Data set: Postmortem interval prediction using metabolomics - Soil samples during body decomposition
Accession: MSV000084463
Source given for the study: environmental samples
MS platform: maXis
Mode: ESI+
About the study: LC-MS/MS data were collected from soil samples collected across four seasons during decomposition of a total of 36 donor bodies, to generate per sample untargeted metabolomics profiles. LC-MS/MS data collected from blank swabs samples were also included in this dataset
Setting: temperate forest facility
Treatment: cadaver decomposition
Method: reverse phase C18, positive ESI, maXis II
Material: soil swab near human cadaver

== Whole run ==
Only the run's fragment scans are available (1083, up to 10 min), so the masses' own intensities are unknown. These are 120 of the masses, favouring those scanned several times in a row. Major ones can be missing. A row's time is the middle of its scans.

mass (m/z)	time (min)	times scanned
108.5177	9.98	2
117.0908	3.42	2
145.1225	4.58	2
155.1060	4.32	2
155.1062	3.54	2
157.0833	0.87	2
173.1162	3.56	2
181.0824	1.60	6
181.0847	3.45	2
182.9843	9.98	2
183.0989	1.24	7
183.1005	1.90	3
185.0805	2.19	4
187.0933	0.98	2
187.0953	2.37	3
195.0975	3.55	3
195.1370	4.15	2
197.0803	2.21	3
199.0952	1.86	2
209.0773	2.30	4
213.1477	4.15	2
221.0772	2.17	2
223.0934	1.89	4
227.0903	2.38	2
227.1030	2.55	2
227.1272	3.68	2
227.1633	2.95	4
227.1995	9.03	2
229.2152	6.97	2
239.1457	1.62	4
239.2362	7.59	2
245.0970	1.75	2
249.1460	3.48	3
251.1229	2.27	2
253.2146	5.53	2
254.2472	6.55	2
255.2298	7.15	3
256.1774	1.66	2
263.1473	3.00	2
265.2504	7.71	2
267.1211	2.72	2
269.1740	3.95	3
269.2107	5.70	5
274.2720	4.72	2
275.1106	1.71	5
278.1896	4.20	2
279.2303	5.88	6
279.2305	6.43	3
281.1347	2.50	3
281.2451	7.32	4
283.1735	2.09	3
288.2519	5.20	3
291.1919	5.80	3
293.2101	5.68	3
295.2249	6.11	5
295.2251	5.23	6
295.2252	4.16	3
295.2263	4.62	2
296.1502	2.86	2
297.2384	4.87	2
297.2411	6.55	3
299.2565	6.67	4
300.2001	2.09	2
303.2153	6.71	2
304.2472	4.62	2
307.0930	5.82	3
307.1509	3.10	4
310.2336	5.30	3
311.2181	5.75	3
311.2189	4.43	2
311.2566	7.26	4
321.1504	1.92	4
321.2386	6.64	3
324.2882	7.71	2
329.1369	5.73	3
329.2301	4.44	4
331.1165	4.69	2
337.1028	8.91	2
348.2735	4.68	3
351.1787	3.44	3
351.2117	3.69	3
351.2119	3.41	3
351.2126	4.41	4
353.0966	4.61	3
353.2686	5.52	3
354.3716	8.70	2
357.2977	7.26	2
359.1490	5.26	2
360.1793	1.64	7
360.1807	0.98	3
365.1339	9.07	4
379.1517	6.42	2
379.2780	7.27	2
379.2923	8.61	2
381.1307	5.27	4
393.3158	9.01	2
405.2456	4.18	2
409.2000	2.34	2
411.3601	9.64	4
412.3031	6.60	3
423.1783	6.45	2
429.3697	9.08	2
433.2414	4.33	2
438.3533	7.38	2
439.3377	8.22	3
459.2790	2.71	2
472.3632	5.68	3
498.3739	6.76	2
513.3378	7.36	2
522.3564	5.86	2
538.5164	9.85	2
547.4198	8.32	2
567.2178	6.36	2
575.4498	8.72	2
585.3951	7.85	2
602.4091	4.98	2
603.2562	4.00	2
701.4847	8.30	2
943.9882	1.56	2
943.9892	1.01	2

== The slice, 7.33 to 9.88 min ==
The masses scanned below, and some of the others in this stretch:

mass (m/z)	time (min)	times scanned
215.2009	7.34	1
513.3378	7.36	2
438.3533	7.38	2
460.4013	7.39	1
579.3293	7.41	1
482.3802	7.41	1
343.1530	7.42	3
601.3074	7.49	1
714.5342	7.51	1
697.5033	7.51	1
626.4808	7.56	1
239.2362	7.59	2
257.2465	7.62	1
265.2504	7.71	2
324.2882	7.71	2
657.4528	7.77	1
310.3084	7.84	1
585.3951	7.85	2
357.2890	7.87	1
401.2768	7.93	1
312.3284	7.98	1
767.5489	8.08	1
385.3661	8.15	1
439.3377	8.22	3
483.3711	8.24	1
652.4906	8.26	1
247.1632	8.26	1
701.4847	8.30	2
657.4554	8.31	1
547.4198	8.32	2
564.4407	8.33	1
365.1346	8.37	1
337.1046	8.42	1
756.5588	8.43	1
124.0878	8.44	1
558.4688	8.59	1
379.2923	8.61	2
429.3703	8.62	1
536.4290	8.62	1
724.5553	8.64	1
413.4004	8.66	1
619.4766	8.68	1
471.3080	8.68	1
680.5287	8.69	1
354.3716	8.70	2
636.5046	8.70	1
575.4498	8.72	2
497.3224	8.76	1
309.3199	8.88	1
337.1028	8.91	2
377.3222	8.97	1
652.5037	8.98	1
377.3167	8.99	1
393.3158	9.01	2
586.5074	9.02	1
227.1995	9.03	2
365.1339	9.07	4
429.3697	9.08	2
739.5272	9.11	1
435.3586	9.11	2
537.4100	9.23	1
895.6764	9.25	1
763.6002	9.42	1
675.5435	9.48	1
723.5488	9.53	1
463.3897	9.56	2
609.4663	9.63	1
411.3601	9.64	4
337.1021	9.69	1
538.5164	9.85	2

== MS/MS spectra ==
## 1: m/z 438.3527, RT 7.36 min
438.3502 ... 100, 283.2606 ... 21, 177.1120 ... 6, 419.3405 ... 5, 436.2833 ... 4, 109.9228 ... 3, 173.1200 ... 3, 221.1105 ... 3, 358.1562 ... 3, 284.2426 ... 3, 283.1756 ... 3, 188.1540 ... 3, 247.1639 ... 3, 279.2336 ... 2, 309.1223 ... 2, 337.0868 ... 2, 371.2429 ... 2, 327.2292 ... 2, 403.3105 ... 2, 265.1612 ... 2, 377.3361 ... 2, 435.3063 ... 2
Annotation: Candidate ion formulas, none certain: C26H48NO4+, score 0.09.

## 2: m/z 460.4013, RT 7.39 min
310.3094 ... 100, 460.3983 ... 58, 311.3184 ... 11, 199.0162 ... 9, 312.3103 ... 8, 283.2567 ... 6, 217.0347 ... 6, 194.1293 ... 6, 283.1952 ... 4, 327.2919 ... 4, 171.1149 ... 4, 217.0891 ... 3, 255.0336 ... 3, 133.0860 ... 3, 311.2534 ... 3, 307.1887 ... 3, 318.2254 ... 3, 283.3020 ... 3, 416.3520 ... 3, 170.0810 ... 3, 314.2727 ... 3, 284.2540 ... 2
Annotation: [M+H]+ of C26H53NO5; a weak lead is CCCCCCCCCCCCCCCCCC(=O)NCCOCCOCCOCCO or something close to it. Confidence 0.54. Class: Carboxylic acids and derivatives.
Peaks:
460.3983 = precursor
310.3094 = C20H40NO+

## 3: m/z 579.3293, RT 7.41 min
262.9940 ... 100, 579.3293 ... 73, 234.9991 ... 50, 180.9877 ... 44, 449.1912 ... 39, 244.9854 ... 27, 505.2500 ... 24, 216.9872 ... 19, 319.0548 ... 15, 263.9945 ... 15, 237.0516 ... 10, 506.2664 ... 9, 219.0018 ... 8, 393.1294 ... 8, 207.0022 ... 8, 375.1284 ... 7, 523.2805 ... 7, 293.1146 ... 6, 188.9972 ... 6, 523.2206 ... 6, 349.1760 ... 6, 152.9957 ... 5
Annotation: Ion C28H52O10P+, likely [M+H]+ of C28H51O10P; structure open. This scan alone may not settle the call. Confidence 0.74.
Peaks:
579.3293 = precursor
505.2500 = C24H42O9P+
449.1912 = C20H34O9P+
393.1294 = C16H26O9P+
349.1760 = C16H30O6P+
262.9940 = C8H8O8P+
244.9854 = C8H6O7P+
237.0516 = C8H14O6P+
234.9991 = C7H8O7P+
216.9872 = C7H6O6P+
180.9877 = C4H6O6P+
152.9957 = C3H6O5P+
Candidates for C28H51O10P [M+H]+, with the chance of each:
0.13 CCCCOC(=O)CC(C(=O)OCCCC)P(=O)(OCCCC)C(CC(=O)OCCCC)C(=O)OCCCC (in silico)
0.87 something else

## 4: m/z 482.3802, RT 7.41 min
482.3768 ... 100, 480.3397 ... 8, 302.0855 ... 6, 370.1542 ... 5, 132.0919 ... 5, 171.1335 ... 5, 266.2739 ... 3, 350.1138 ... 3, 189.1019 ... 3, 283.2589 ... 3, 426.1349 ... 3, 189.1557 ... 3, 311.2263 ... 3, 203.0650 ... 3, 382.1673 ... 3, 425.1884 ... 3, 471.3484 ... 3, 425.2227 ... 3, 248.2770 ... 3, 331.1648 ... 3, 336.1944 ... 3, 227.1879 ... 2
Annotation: Elutes with scan 2, and the two masses fit one molecule, C26H53NO5, as [M+H]+ there and [M+Na]+ here. The ion is then C26H53NNaO5+.

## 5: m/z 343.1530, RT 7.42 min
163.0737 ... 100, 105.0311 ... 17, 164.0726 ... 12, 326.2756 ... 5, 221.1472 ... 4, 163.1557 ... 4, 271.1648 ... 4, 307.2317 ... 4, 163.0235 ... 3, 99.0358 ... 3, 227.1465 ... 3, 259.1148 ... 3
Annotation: Likely Di(propylene glycol) dibenzoate, CC(COCC(C)OC(=O)c1ccccc1)OC(=O)c1ccccc1 or a close isomer (C20H22O5, [M+H]+). Confidence 0.79. Class: Benzene and substituted derivatives. This scan alone may not settle the call.
Peaks:
163.0737 = C10H11O2+
Candidates for C20H22O5 [M+H]+, with the chance of each:
0.39 Di(propylene glycol) dibenzoate, CC(COCC(C)OC(=O)c1ccccc1)OC(=O)c1ccccc1
0.09 2-(2-benzoyloxypropoxy)propyl benzoate, CC(COC(=O)c1ccccc1)OCC(C)OC(=O)c1ccccc1
0.08 3-(3-benzoyloxypropoxy)propyl benzoate, O=C(OCCCOCCCOC(=O)c1ccccc1)c1ccccc1
0.07 2-(1-benzoyloxypropan-2-yloxy)propyl benzoate, CC(COC(=O)c1ccccc1)OC(C)COC(=O)c1ccccc1
0.37 something else

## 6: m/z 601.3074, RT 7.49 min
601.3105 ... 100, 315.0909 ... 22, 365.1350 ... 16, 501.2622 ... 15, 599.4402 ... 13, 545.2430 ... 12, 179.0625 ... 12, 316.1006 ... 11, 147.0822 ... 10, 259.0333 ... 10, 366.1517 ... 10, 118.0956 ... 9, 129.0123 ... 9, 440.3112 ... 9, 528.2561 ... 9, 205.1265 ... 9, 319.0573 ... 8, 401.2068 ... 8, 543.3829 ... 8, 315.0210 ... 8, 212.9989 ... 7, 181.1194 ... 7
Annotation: Elutes with scan 3, and the two masses fit one molecule, C28H51O10P, as [M+H]+ there and [M+Na]+ here. The ion is then C28H51NaO10P+.
Peaks:
601.3105 = precursor
545.2430 = C24H43NaO10P+
212.9989 = C6H6NaO7+
181.1194 = C9H18NaO2+
147.0822 = C10H11O+

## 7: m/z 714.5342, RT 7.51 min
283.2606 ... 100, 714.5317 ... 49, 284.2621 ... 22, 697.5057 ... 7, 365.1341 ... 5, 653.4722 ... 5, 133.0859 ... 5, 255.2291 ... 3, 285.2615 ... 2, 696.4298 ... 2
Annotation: [M+NH4]+ of C36H72O12; a weak lead is CCCCCCCCCCCCCCCC(=O)OCCOCCOCCOCCOCCOCCOCCOCCOCCOCCO or something close to it. Confidence 0.70. Class: Fatty Acyls.
Peaks:
714.5317 = precursor
697.5057 = C36H73O12+
283.2606 = C18H35O2+
133.0859 = C6H13O3+

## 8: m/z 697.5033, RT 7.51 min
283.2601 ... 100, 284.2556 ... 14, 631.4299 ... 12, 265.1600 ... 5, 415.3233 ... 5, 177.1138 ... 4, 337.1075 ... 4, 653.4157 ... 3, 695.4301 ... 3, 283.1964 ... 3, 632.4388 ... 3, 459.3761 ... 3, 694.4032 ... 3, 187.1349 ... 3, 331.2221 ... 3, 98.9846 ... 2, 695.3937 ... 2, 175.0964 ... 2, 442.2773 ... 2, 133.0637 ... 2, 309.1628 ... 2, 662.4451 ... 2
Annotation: Elutes with scan 7, and together they fit one molecule, C36H72O12, as [M+NH4]+ there and [M+H]+ here. [M+H]+ of C36H72O12; a weak lead is CCCCCCCCCCCCCCCC(=O)OCCOCCOCCOCCOCCOCCOCCOCCOCCOCCO or something close to it. This scan alone may not settle the call. Confidence 0.57.
Peaks:
283.2601 = C18H35O2+
265.1600 = C19H21O+

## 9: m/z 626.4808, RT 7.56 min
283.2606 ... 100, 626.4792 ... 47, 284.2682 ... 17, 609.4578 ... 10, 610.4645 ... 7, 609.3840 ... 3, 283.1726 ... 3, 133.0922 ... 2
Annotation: Likely CCCCCCCCCCCCCCCC(=O)OCCOCCOCCOCCOCCOCCOCCOCCO or a close isomer (C32H64O10, [M+NH4]+). Confidence 0.73.
Peaks:
626.4792 = precursor
609.4578 = C32H65O10+
283.2606 = C18H35O2+

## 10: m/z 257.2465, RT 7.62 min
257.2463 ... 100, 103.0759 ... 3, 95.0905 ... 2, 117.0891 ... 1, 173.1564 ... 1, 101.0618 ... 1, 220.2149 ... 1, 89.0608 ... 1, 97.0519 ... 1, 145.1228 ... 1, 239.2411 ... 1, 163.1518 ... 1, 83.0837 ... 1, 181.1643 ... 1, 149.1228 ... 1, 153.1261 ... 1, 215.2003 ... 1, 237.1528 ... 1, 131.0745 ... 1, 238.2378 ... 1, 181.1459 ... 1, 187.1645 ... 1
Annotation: Ion C16H33O2+, likely [M+H]+ of C16H32O2; structure open.

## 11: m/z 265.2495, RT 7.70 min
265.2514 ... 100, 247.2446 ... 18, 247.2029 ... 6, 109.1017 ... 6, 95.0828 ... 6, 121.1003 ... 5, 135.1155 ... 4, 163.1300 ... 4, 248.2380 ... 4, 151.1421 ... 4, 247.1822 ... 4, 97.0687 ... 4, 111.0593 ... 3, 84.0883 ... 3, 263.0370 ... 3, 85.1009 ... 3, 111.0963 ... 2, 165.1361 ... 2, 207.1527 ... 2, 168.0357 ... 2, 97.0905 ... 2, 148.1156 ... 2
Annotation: Composition C18H33O+; not identified further. This scan alone may not settle the call.

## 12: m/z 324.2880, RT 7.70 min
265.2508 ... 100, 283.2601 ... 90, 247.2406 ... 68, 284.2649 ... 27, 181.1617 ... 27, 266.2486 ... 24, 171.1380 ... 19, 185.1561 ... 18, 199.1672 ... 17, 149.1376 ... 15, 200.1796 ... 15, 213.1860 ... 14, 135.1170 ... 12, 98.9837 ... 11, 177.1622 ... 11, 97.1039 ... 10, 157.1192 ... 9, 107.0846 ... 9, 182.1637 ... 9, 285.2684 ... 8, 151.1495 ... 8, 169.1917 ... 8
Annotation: Best ion formula, uncertain: C20H38NO2+. Confidence 0.64.
Peaks:
283.2601 = C18H35O2+
266.2486 = C17H32NO+
265.2508 = C18H33O+
247.2406 = C18H31+
213.1860 = C13H25O2+
199.1672 = C12H23O2+
177.1622 = C13H21+
171.1380 = C10H19O2+
151.1495 = C11H19+
135.1170 = C10H15+
107.0846 = C8H11+

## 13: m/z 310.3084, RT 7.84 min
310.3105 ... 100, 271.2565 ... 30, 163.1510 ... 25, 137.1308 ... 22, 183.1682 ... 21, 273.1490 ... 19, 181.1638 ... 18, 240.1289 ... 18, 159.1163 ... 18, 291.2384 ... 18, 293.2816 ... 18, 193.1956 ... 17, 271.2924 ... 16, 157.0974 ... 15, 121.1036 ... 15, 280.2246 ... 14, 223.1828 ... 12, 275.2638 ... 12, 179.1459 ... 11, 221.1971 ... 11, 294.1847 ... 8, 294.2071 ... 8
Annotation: Best ion formula, uncertain: C20H40NO+. This scan alone may not settle the call.

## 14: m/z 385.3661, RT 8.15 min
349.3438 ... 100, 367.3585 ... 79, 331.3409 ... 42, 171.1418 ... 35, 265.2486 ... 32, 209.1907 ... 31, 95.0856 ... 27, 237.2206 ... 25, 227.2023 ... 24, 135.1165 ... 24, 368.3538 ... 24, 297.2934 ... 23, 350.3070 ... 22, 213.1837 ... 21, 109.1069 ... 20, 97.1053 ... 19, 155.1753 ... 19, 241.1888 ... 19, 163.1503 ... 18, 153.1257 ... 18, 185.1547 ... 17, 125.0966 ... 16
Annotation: Best ion formula, uncertain: C24H49O3+. Confidence 0.63.
Peaks:
367.3585 = C24H47O2+
349.3438 = C24H45O+
227.2023 = C14H27O2+
213.1837 = C13H25O2+
209.1907 = C14H25O+
185.1547 = C11H21O2+
153.1257 = C10H17O+
135.1165 = C10H15+
125.0966 = C8H13O+
95.0856 = C7H11+

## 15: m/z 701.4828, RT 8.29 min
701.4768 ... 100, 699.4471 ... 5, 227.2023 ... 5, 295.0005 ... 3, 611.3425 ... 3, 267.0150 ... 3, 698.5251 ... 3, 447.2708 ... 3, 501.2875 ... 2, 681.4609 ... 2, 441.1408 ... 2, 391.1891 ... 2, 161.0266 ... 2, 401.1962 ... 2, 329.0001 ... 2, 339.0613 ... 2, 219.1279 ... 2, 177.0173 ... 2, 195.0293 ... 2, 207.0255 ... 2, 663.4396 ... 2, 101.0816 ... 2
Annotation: Best ion formula, uncertain: C36H70NaO11+. This ion alone may not settle the call.

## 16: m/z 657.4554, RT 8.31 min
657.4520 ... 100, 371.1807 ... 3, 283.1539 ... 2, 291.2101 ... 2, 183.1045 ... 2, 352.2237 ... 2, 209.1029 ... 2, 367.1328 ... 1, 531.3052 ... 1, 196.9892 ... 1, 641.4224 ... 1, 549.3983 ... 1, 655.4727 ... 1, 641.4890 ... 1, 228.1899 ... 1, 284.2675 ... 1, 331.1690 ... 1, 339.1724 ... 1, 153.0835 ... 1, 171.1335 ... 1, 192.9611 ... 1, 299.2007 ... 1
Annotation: Best ion formula, uncertain: C34H66NaO10+. This ion alone may not settle the call.

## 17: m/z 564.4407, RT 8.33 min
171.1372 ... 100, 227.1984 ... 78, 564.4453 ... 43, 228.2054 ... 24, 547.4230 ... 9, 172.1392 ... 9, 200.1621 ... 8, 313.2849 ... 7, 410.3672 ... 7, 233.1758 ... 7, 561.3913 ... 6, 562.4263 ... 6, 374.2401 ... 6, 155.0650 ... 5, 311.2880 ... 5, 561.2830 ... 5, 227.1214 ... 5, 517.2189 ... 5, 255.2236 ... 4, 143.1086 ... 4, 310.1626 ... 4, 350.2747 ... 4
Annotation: [M+NH4]+ of C30H58O8; a weak lead is CCCCCCCCCCCC(=O)OCCOCCOCCOCCOCCOC(=O)CCCCCCC or something close to it. This scan alone may not settle the call. Confidence 0.60.
Peaks:
564.4453 = precursor
547.4230 = C30H59O8+
233.1758 = C12H25O4+
227.1984 = C14H27O2+
200.1621 = C11H22NO2+
171.1372 = C10H19O2+

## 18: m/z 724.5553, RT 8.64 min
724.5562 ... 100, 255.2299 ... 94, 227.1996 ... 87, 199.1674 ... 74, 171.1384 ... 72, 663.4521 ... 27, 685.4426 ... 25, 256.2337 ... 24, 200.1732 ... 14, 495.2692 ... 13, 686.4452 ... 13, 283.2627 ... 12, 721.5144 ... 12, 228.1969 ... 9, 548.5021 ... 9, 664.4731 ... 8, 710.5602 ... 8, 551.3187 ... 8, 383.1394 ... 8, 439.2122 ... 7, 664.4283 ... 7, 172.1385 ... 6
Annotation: Candidate ion formulas, none certain: C38H78NO11+, score 0.09.

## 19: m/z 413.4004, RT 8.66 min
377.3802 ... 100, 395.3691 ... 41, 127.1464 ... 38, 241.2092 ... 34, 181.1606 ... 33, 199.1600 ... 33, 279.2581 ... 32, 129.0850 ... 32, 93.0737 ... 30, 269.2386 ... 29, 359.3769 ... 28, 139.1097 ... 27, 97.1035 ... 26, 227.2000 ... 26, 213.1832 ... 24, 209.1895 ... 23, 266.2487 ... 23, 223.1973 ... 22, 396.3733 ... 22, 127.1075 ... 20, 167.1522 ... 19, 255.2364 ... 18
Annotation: Losses from the precursor: NH3 to 396.3733, 2 H2O to 377.3802. By mass alone: 127.1464 C9H19+.

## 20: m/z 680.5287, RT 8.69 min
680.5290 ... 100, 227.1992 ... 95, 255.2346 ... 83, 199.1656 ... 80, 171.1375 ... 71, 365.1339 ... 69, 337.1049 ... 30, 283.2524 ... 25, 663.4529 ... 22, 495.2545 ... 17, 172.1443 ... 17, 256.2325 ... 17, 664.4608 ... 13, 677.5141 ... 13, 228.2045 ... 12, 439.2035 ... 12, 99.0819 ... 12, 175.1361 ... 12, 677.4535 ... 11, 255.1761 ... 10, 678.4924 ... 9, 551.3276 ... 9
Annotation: Composition C36H74NO10+; not identified further. Confidence 0.96. Class: Fatty Acyls. This scan alone may not settle the call.
Peaks:
680.5290 = precursor
255.2346 = C16H31O2+
255.1761 = C18H23O+
227.1992 = C14H27O2+
171.1375 = C10H19O2+
99.0819 = C6H11O+

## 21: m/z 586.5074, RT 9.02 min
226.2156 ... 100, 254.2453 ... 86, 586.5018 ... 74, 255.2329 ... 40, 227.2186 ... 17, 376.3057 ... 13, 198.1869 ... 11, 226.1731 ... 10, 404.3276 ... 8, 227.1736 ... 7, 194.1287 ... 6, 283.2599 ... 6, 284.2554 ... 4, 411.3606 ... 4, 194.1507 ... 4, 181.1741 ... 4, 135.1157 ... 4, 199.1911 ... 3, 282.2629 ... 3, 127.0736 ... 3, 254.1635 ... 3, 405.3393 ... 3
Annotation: Ion C34H68NO6+, likely [M+H]+ of C34H67NO6; structure open. Confidence 0.80.
Peaks:
586.5018 = precursor
376.3057 = C20H42NO5+
284.2554 = C17H34NO2+
283.2599 = C18H35O2+
255.2329 = C16H31O2+
254.2453 = C16H32NO+
226.2156 = C14H28NO+
198.1869 = C12H24NO+

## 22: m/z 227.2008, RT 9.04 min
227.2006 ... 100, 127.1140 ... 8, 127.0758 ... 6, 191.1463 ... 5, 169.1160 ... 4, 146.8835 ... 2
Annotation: Best ion formula, uncertain: C14H27O2+.

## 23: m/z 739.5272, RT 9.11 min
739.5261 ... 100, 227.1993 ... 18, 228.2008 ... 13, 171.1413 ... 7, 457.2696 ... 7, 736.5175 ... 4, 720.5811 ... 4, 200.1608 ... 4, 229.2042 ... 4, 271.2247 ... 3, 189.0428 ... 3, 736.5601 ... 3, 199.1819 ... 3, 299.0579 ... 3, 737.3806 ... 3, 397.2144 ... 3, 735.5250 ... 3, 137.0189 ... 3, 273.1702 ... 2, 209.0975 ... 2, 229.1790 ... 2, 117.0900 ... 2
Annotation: Best ion formula, uncertain: C40H76NaO10+. This ion alone may not settle the call.

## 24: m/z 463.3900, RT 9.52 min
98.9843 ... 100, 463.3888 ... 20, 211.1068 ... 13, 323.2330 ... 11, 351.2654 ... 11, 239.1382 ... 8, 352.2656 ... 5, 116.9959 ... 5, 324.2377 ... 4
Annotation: Ion C26H56O4P+, likely [M+H]+ of C26H55O4P; structure open. Confidence 0.95. Class: Organic phosphoric acids and derivatives.
Peaks:
463.3888 = precursor
351.2654 = C18H40O4P+
323.2330 = C16H36O4P+
239.1382 = C10H24O4P+
211.1068 = C8H20O4P+
98.9843 = H4O4P+
Candidates for C26H55O4P [M+H]+, with the chance of each:
0.46 decyl dioctyl phosphate, CCCCCCCCCCOP(=O)(OCCCCCCCC)OCCCCCCCC
0.08 decyl bis(6-methylheptyl) phosphate, CCCCCCCCCCOP(=O)(OCCCCCC(C)C)OCCCCCC(C)C
0.03 bis(2-ethylhexyl) 8-methylnonyl phosphate, CCCCC(CC)COP(=O)(OCCCCCCCC(C)C)OCC(CC)CCCC
0.03 CCCCCCCCCCOP(=O)(OCC(CC)CCCC)OCC(CC)CCCC (in silico)
0.40 something else

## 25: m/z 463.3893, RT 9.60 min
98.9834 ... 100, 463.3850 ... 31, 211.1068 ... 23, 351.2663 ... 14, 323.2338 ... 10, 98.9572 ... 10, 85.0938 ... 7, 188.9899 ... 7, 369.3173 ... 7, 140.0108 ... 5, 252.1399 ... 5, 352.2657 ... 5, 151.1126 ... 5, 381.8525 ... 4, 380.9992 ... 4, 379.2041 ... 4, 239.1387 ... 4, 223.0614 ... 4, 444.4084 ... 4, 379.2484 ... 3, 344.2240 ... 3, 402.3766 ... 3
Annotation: Ion C26H56O4P+, likely [M+H]+ of C26H55O4P; structure open. Confidence 0.92. Class: Organic phosphoric acids and derivatives.
Peaks:
351.2663 = C18H40O4P+
323.2338 = C16H36O4P+
211.1068 = C8H20O4P+
151.1126 = C10H15O+
98.9834 = H4O4P+
Candidates for C26H55O4P [M+H]+, with the chance of each:
0.46 decyl dioctyl phosphate, CCCCCCCCCCOP(=O)(OCCCCCCCC)OCCCCCCCC
0.08 decyl bis(6-methylheptyl) phosphate, CCCCCCCCCCOP(=O)(OCCCCCC(C)C)OCCCCCC(C)C
0.03 bis(2-ethylhexyl) 8-methylnonyl phosphate, CCCCC(CC)COP(=O)(OCCCCCCCC(C)C)OCC(CC)CCCC
0.03 CCCCCCCCCCOP(=O)(OCC(CC)CCCC)OCC(CC)CCCC (in silico)
0.40 something else

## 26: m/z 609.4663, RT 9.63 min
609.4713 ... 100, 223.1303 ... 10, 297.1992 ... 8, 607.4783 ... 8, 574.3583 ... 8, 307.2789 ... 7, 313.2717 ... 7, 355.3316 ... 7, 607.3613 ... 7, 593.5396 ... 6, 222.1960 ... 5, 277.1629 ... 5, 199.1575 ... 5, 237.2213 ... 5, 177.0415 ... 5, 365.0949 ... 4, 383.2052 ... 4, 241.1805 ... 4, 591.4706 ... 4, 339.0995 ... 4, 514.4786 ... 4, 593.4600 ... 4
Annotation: Best ion formula, uncertain: C34H66NaO7+. This ion alone may not settle the call.

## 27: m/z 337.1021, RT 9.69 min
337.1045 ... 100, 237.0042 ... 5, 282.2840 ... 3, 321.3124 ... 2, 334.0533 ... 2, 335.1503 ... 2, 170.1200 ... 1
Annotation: Best ion formula, uncertain: C18H18NaO5+. This ion alone may not settle the call.

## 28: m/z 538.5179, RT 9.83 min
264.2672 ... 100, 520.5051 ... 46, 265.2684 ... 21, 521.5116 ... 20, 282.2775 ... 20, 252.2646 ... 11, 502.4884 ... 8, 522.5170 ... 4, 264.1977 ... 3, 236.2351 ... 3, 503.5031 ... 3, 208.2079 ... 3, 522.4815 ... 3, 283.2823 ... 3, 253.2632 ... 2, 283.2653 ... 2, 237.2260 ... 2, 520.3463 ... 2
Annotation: Level 3: Cer 18:1;O2/16:0 | C34H67NO3 | [M+H]+.
Peaks:
520.5051 = C34H66NO2+
282.2775 = C18H36NO+
264.2672 = C18H34N+

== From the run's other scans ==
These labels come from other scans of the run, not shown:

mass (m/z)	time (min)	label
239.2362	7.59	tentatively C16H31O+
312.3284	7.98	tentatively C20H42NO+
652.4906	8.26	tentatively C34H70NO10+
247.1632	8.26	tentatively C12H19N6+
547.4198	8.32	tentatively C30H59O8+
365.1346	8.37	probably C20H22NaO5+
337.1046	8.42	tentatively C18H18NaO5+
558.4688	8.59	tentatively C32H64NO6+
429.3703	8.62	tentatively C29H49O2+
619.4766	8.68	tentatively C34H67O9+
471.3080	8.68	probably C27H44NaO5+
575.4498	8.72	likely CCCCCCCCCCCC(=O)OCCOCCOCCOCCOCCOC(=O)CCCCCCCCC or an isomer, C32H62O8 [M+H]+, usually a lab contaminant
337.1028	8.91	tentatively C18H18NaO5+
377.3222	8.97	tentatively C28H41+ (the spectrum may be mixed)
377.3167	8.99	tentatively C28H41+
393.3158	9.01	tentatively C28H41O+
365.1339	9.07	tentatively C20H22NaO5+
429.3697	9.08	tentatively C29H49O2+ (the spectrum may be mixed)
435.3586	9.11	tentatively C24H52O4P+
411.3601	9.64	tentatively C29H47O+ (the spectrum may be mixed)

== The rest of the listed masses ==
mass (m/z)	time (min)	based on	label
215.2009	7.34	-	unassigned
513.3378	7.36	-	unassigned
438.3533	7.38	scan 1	unassigned
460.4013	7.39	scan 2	tentatively CCCCCCCCCCCCCCCCCC(=O)NCCOCCOCCOCCO or an isomer, C26H53NO5 [M+H]+, usually a lab contaminant
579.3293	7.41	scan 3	probably C28H51O10P [M+H]+
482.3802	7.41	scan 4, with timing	probably [M+Na]+ of the molecule that gives 460.4013 (tentatively CCCCCCCCCCCCCCCCCC(=O)NCCOCCOCCOCCO or an isomer), usually a lab contaminant
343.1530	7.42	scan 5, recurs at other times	likely Di(propylene glycol) dibenzoate or an isomer, C20H22O5 [M+H]+, usually a lab contaminant (perhaps background, or a peak's tail)
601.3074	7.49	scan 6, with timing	probably [M+Na]+ of the molecule that gives 579.3293 (C28H51O10P)
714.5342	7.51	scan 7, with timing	probably [M+NH4]+ of the molecule that gives 697.5033 (C36H72O12), usually a lab contaminant
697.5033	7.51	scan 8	tentatively CCCCCCCCCCCCCCCC(=O)OCCOCCOCCOCCOCCOCCOCCOCCOCCOCCO or an isomer, C36H72O12 [M+H]+, usually a lab contaminant
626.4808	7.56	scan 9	likely CCCCCCCCCCCCCCCC(=O)OCCOCCOCCOCCOCCOCCOCCOCCO or an isomer, C32H64O10 [M+NH4]+, usually a lab contaminant
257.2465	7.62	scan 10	probably C16H32O2 [M+H]+
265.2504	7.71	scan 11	probably C18H33O+
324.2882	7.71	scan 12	tentatively C20H38NO2+
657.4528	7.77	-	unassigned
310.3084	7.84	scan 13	tentatively C20H40NO+
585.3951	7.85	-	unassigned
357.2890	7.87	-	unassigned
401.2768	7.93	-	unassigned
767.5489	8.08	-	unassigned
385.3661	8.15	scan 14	tentatively C24H49O3+
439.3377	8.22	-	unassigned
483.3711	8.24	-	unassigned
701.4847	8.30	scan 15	tentatively C36H70NaO11+
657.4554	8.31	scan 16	tentatively C34H66NaO10+
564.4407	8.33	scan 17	tentatively CCCCCCCCCCCC(=O)OCCOCCOCCOCCOCCOC(=O)CCCCCCC or an isomer, C30H58O8 [M+NH4]+, usually a lab contaminant
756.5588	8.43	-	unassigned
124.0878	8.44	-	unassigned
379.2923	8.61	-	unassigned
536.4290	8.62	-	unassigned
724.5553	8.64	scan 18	unassigned
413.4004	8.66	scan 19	unassigned
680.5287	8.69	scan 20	probably C36H74NO10+
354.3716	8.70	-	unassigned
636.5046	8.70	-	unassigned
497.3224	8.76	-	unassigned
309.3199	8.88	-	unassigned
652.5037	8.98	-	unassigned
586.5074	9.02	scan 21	probably C34H67NO6 [M+H]+
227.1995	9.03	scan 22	tentatively C14H27O2+
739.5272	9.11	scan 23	tentatively C40H76NaO10+
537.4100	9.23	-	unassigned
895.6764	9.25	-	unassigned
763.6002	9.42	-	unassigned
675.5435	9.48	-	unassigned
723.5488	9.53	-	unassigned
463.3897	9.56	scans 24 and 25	probably C26H55O4P [M+H]+
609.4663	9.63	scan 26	tentatively C34H66NaO7+
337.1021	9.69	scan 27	tentatively C18H18NaO5+
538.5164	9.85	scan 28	Cer 18:1;O2/16:0, C34H67NO3 [M+H]+

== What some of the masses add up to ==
- At 7.39 min, 2 masses probably come from one molecule, tentatively CCCCCCCCCCCCCCCCCC(=O)NCCOCCOCCOCCO or an isomer (C26H53NO5), usually a lab contaminant: 460.4013 [M+H]+ and 482.3802 [M+Na]+.
- At 7.41 min, 2 masses probably come from one molecule, C28H51O10P: 579.3293 [M+H]+ and 601.3074 [M+Na]+.
- At 7.51 min, 2 masses probably come from one molecule, tentatively CCCCCCCCCCCCCCCC(=O)OCCOCCOCCOCCOCCOCCOCCOCCOCCOCCO or an isomer (C36H72O12), usually a lab contaminant: 697.5033 [M+H]+ and 714.5342 [M+NH4]+.